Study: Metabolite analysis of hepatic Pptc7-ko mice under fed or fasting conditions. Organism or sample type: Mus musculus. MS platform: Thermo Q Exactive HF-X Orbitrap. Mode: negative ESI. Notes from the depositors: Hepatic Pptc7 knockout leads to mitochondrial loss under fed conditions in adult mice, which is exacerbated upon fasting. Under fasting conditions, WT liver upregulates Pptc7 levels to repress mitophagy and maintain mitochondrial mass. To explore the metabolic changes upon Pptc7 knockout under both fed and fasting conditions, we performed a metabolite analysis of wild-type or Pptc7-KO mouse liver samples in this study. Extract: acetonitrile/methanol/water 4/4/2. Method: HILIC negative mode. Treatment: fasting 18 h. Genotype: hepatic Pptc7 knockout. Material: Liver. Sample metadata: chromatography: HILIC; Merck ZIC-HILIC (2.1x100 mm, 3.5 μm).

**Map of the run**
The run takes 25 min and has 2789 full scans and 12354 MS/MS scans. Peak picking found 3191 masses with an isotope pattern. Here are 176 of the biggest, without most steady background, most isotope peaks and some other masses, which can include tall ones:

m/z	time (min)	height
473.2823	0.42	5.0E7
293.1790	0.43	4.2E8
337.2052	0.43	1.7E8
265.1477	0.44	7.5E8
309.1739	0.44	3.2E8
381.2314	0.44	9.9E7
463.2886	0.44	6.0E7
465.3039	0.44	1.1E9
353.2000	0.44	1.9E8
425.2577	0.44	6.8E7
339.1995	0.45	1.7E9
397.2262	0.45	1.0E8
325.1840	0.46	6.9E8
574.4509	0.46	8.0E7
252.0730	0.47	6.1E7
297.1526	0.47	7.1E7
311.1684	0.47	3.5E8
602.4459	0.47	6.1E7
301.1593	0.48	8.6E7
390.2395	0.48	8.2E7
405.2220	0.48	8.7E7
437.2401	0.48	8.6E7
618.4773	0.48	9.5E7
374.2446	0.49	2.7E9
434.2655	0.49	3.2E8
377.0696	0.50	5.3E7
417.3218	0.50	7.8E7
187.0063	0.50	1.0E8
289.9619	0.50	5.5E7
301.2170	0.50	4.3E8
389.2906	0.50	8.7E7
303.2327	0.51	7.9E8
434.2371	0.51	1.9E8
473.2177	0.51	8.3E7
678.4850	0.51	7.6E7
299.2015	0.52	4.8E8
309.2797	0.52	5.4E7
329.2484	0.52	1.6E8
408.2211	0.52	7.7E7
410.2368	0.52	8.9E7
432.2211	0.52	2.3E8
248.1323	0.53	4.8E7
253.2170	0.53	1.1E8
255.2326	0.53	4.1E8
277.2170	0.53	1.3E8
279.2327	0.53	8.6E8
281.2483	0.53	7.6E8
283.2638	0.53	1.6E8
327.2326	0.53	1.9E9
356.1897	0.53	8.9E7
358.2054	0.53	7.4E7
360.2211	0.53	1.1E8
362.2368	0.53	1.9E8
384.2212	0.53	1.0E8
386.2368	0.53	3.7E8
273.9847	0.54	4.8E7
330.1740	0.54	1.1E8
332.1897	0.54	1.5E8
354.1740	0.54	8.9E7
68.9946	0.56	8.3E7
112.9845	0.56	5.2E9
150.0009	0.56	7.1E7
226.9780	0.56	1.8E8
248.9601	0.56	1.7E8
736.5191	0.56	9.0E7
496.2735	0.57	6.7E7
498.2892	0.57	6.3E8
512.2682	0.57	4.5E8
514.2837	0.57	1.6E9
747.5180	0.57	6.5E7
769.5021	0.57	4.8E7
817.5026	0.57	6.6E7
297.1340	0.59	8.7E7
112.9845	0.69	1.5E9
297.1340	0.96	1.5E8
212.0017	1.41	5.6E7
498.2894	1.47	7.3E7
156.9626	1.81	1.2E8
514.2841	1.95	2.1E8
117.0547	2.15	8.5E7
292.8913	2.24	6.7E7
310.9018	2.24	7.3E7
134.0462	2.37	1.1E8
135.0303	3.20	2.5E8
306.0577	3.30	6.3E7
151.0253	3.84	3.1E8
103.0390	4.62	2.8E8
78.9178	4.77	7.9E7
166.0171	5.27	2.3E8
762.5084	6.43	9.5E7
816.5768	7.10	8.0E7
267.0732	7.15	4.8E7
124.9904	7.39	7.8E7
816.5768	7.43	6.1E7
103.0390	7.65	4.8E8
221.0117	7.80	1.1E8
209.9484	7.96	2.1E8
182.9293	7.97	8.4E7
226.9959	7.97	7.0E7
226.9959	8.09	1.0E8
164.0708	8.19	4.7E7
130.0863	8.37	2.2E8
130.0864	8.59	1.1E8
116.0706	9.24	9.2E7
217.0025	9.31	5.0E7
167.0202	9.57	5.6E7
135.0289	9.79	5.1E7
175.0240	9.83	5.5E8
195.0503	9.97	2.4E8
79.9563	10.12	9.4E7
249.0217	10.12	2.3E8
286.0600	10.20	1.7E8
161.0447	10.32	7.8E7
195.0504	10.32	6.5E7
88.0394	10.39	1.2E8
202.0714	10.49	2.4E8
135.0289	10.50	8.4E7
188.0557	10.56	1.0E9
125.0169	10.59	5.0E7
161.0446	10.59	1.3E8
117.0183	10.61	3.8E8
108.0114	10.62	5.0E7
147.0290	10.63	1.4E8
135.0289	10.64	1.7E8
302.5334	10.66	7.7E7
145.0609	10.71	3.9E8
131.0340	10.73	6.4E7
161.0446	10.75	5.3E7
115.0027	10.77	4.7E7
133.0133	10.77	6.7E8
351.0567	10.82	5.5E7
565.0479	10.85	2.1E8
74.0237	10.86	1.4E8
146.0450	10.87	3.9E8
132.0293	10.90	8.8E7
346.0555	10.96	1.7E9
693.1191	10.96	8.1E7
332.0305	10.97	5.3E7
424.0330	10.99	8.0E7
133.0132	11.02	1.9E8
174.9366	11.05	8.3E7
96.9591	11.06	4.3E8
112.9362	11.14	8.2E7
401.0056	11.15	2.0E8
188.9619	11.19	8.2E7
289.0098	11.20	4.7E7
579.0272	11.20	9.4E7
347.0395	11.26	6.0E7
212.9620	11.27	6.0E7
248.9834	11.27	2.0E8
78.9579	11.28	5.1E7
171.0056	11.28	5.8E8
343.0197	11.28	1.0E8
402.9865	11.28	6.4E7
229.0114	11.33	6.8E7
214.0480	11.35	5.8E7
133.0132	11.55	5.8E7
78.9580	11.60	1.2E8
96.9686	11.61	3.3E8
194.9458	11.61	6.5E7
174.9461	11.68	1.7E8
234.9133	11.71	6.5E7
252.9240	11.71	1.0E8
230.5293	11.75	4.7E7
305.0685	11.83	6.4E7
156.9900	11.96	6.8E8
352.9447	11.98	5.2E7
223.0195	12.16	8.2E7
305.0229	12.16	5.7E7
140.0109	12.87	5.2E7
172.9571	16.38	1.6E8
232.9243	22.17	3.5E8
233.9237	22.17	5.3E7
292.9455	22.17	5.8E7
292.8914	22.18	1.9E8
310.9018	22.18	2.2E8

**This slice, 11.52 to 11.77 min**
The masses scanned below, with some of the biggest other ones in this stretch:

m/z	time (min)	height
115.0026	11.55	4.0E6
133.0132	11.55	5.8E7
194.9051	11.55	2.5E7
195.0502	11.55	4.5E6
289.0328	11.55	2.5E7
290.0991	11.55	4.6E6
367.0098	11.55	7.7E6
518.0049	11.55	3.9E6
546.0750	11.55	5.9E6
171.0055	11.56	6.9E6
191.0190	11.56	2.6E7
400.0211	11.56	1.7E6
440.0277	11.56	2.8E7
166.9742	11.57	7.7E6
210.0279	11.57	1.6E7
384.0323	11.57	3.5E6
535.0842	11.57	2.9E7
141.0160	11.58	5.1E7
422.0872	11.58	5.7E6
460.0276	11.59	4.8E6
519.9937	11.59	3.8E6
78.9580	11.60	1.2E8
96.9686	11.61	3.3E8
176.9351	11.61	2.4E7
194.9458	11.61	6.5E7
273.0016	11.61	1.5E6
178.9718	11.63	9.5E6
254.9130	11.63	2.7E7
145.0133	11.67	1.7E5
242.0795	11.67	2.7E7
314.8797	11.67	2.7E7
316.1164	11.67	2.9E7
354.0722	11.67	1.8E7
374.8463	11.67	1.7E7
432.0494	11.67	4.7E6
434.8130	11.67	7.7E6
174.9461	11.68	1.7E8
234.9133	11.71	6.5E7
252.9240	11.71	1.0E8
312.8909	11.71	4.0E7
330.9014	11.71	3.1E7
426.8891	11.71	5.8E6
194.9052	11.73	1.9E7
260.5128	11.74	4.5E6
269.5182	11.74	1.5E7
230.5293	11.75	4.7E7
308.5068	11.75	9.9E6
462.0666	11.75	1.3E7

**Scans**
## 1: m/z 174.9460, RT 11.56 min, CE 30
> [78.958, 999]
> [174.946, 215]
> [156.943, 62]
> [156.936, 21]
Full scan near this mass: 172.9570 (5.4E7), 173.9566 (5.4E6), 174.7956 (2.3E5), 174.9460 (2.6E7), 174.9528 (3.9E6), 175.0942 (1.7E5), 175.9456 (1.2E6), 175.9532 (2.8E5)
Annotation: Likely inorganic or metal-containing ion. (p = 0.80)

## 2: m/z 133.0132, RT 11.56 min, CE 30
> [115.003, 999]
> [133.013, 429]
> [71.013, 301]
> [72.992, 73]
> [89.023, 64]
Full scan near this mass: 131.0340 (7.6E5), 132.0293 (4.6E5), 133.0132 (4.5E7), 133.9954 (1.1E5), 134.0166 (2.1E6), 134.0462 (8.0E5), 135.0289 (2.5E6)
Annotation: [M-H]- of C4H6O5; probably Malic acid, O=C(O)CC(O)C(=O)O or a near isomer. (p = 0.82).
Fragment ions:
- m/z 133.013 C4H5O5- (precursor)
- m/z 115.003 C4H3O4- (loss of H2O)
- m/z 89.023 C3H5O3- (loss of CO2)
- m/z 72.992 C2HO3- (loss of C2H4O2)
- m/z 71.013 C3H3O2- (loss of CH2O3)
Candidates for C4H6O5 [M-H]-, with the chance of each:
- Malic acid, O=C(O)CC(O)C(=O)O: 0.36
- 2,3-dihydroxy-4-oxobutanoic acid, O=CC(O)C(O)C(=O)O: 0.09
- 2,4,4-trihydroxybut-3-enoic acid, O=C(O)C(O)C=C(O)O: 0.08
- 3,4,4-trihydroxybut-2-enoic acid, O=C(O)C=C(O)C(O)O: 0.04
- none of these: 0.43

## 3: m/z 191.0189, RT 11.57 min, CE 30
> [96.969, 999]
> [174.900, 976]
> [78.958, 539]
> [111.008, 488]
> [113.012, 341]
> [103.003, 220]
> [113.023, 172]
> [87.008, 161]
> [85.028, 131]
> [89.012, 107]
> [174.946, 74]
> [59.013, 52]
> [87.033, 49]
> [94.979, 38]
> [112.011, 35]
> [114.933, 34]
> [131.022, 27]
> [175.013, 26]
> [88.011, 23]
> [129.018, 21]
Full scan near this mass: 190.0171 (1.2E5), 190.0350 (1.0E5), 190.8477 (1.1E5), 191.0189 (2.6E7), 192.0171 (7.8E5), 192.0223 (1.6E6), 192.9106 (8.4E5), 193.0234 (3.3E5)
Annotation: The ion is C6H7O7-. Much of the strong signal is not assigned to this ion.

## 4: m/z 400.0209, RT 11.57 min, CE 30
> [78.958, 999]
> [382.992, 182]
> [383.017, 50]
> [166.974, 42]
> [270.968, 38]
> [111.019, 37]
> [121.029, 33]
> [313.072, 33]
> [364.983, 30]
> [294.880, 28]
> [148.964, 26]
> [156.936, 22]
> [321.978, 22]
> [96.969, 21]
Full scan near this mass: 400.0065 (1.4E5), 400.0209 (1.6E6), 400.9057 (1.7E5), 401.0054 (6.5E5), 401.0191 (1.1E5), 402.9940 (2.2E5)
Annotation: Likely inorganic or metal-containing ion. (p = 0.80)

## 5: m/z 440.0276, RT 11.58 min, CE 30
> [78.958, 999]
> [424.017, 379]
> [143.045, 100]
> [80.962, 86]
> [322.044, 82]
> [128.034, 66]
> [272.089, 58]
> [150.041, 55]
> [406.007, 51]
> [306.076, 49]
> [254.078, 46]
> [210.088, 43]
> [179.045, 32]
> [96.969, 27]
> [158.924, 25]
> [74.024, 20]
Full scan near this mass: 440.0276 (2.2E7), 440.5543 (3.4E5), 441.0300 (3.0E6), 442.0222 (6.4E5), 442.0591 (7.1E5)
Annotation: No formula scored well. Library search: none.

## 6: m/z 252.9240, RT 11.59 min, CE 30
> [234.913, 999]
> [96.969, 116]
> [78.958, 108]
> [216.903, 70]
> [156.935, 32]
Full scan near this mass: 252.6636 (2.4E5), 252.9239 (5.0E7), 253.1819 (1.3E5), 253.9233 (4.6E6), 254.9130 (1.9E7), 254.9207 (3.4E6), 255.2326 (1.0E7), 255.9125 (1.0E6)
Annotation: Likely inorganic or metal-containing ion. (p = 0.80)

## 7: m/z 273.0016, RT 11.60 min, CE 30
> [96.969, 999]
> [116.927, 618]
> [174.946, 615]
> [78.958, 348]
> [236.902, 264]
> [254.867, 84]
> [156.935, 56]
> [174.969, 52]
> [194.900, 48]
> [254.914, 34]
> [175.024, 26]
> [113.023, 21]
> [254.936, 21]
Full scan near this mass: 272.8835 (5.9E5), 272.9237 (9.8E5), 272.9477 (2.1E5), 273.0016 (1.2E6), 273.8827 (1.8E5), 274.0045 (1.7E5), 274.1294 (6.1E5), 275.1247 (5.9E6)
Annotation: The ion is C6H10O10P-. The spectrum may be mixed.

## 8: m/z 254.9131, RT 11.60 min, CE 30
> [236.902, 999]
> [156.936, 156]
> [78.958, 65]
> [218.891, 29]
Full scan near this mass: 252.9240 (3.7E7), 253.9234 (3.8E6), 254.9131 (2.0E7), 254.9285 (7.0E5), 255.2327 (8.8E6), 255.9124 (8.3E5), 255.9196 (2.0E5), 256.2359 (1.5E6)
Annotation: Likely inorganic or metal-containing ion. (p = 0.80)

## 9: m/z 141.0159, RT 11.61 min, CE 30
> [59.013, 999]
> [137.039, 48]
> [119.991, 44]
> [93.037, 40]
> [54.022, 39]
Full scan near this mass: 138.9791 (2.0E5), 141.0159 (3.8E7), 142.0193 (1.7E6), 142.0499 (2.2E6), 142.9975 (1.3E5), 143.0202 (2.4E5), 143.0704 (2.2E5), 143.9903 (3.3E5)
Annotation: The ion is CH5N2O6-. Possibly formed in the source. Much of the strong signal is not assigned to this ion.

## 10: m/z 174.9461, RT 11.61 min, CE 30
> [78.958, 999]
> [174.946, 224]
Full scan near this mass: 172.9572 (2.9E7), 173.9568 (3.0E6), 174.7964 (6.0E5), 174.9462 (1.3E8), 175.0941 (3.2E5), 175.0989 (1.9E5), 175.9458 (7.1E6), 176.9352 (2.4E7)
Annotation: Likely inorganic or metal-containing ion. (p = 0.80)

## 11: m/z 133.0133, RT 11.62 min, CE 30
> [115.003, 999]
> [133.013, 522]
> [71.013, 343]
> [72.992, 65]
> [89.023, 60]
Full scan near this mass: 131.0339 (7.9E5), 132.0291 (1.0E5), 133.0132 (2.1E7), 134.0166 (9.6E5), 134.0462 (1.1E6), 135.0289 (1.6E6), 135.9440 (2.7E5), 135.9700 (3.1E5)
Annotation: [M-H]- of C4H6O5; probably Malic acid, O=C(O)CC(O)C(=O)O or a near isomer. (p = 0.82).
Fragment ions:
- m/z 133.013 C4H5O5- (precursor)
- m/z 115.003 C4H3O4- (loss of H2O)
- m/z 89.023 C3H5O3- (loss of CO2)
- m/z 72.992 C2HO3- (loss of C2H4O2)
- m/z 71.013 C3H3O2- (loss of CH2O3)
Candidates for C4H6O5 [M-H]-, with the chance of each:
- Malic acid, O=C(O)CC(O)C(=O)O: 0.36
- 2,3-dihydroxy-4-oxobutanoic acid, O=CC(O)C(O)C(=O)O: 0.09
- 2,4,4-trihydroxybut-3-enoic acid, O=C(O)C(O)C=C(O)O: 0.08
- 3,4,4-trihydroxybut-2-enoic acid, O=C(O)C=C(O)C(O)O: 0.04
- none of these: 0.43

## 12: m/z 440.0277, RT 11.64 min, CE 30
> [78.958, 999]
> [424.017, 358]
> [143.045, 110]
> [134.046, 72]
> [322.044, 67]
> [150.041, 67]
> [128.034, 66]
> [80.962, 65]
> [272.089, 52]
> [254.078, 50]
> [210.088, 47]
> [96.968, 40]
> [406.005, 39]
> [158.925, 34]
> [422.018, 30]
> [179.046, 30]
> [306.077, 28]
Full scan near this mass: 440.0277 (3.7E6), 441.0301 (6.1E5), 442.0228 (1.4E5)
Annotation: No formula scored well. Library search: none.

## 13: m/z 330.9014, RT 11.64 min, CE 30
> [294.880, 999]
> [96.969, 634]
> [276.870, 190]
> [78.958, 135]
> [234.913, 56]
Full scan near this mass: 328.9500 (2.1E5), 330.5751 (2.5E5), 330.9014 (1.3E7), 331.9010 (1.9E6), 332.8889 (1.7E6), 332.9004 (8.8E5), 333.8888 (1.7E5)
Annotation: Likely inorganic or metal-containing ion. (p = 0.80)

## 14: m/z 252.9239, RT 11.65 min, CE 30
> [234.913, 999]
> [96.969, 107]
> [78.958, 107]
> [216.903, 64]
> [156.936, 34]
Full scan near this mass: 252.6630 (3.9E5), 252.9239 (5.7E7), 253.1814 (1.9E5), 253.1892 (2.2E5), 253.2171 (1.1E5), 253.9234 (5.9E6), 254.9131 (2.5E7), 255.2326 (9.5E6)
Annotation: Likely inorganic or metal-containing ion. (p = 0.80)

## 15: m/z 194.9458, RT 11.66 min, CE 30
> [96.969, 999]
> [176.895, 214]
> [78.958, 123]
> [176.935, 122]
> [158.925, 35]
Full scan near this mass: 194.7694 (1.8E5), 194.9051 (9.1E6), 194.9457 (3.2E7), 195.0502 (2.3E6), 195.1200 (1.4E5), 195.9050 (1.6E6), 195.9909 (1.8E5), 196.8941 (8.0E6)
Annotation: Likely inorganic or metal-containing ion. (p = 0.80)

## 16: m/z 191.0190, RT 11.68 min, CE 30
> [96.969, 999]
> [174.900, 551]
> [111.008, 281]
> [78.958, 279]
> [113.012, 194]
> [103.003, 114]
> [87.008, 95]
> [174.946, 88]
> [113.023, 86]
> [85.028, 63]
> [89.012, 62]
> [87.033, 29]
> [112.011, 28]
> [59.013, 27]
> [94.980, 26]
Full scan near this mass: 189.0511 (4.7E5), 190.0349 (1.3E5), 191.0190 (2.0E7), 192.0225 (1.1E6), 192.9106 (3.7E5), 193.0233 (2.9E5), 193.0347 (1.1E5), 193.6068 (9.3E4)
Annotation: The ion is C6H7O7-. Much of the strong signal is not assigned to this ion.

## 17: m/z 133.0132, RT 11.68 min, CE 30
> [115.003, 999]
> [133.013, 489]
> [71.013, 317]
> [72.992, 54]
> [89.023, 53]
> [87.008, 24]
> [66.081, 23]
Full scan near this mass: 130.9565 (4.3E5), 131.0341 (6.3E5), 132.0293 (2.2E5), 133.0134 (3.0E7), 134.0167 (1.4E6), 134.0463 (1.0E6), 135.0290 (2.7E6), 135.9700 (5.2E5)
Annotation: [M-H]- of C4H6O5; probably Malic acid, O=C(O)CC(O)C(=O)O or a near isomer. (p = 0.82).
Fragment ions:
- m/z 133.013 C4H5O5- (precursor)
- m/z 115.003 C4H3O4- (loss of H2O)
- m/z 89.023 C3H5O3- (loss of CO2)
- m/z 72.992 C2HO3- (loss of C2H4O2)
- m/z 71.013 C3H3O2- (loss of CH2O3)
Candidates for C4H6O5 [M-H]-, with the chance of each:
- Malic acid, O=C(O)CC(O)C(=O)O: 0.36
- 2,3-dihydroxy-4-oxobutanoic acid, O=CC(O)C(O)C(=O)O: 0.09
- 2,4,4-trihydroxybut-3-enoic acid, O=C(O)C(O)C=C(O)O: 0.08
- 3,4,4-trihydroxybut-2-enoic acid, O=C(O)C=C(O)C(O)O: 0.04
- none of these: 0.43

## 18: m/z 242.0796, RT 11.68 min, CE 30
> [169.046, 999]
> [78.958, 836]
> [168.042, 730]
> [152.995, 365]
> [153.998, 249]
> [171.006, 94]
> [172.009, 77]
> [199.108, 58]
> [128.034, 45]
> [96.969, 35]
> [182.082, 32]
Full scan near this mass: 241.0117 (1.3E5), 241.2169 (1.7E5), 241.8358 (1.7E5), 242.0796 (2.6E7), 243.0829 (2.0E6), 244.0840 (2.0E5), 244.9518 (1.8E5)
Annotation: The ion is C7H17NO6P-. (p = 0.98).
Fragment ions:
- m/z 171.006 C3H8O6P- (loss of C4H9N)
- m/z 168.042 C4H11NO4P- (loss of C3H6O2)
- m/z 152.995 C3H6O5P- (loss of C4H11NO)
- m/z 128.034 C5H6NO3-
- m/z 78.958 O3P-

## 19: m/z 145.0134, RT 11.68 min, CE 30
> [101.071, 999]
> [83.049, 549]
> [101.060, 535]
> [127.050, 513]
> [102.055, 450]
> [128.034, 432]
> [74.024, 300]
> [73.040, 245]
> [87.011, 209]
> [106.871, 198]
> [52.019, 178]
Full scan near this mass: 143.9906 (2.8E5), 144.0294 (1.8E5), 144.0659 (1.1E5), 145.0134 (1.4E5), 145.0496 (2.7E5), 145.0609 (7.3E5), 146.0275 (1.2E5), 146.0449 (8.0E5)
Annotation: Best ion formula, uncertain: C5H5O5-. A better scan would help confirm this. Much of the strong signal is not assigned to this ion. The spectrum may be mixed.

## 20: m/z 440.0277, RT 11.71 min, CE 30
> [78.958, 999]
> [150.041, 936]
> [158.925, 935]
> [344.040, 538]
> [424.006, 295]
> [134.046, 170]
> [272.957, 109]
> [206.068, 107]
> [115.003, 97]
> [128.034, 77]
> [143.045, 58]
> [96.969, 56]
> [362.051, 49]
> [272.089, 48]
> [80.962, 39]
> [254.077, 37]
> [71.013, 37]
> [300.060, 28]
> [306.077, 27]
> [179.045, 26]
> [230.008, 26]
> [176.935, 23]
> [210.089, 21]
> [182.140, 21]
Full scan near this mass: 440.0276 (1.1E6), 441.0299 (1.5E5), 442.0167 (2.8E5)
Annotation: No formula scored well. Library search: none.

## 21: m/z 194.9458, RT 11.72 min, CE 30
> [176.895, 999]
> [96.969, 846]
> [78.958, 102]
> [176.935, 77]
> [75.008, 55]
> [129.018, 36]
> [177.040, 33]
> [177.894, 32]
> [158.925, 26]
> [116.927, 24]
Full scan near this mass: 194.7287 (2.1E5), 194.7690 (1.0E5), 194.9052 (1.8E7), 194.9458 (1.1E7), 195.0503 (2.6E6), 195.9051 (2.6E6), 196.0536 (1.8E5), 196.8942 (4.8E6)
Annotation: Likely inorganic or metal-containing ion. (p = 0.80) The spectrum may be mixed.

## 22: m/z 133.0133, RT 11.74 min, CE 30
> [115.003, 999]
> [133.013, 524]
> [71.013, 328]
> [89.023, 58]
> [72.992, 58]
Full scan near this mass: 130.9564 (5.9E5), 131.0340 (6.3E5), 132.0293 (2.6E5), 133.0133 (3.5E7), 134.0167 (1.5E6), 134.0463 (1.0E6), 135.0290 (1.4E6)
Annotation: Tentatively Malic acid, O=C(O)CC(O)C(=O)O (C4H6O5, [M-H]-). (p = 0.55). Likely class: Hydroxy acids and derivatives.
Fragment ions:
- m/z 133.013 C4H5O5- (precursor)
- m/z 115.003 C4H3O4- (loss of H2O)
- m/z 89.023 C3H5O3- (loss of CO2)
- m/z 72.992 C2HO3- (loss of C2H4O2)
- m/z 71.013 C3H3O2- (loss of CH2O3)
Candidates for C4H6O5 [M-H]-, with the chance of each:
- Malic acid, O=C(O)CC(O)C(=O)O: 0.55
- 2,3-dihydroxy-4-oxobutanoic acid, O=CC(O)C(O)C(=O)O: 0.03
- none of these: 0.42

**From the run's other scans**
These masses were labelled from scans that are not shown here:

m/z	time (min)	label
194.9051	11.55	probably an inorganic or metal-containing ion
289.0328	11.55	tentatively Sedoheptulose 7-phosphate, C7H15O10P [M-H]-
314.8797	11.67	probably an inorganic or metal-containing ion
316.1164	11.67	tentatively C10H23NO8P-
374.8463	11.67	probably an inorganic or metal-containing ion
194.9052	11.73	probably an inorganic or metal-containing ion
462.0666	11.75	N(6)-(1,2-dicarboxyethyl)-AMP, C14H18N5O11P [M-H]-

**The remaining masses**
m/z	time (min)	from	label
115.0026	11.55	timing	probably [M-H-H2O]- of the molecule that gives 133.0132 (likely Malic acid or an isomer)
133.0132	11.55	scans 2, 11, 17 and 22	likely Malic acid or an isomer, C4H6O5 [M-H]-
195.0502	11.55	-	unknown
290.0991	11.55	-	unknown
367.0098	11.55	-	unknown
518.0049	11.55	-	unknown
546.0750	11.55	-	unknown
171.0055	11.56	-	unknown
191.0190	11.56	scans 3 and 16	probably C6H7O7- (the spectrum may be mixed)
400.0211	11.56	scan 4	probably an inorganic or metal-containing ion
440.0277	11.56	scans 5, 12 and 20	unknown
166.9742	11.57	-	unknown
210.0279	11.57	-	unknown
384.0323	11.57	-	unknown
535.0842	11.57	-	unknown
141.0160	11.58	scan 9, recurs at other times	probably CH5N2O6- (the spectrum may be mixed) (perhaps background, or a peak's tail)
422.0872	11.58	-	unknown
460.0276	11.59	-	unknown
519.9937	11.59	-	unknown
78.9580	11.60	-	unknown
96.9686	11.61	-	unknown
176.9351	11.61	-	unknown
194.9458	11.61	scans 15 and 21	probably an inorganic or metal-containing ion
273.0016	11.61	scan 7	probably C6H10O10P- (the spectrum may be mixed)
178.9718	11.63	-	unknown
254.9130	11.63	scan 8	probably an inorganic or metal-containing ion
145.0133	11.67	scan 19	tentatively C5H5O5- (the spectrum may be mixed)
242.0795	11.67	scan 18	C7H17NO6P-
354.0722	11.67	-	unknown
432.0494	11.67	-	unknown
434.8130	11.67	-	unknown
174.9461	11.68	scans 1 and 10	probably an inorganic or metal-containing ion
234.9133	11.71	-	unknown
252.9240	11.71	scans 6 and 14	probably an inorganic or metal-containing ion
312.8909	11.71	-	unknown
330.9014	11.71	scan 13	probably an inorganic or metal-containing ion
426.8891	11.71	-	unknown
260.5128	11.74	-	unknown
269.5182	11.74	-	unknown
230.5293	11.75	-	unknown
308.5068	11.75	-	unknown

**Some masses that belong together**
- At 11.55 min, 2 masses probably come from one molecule, likely Malic acid or an isomer (C4H6O5): 133.0132 [M-H]- and 115.0026 [M-H-H2O]-.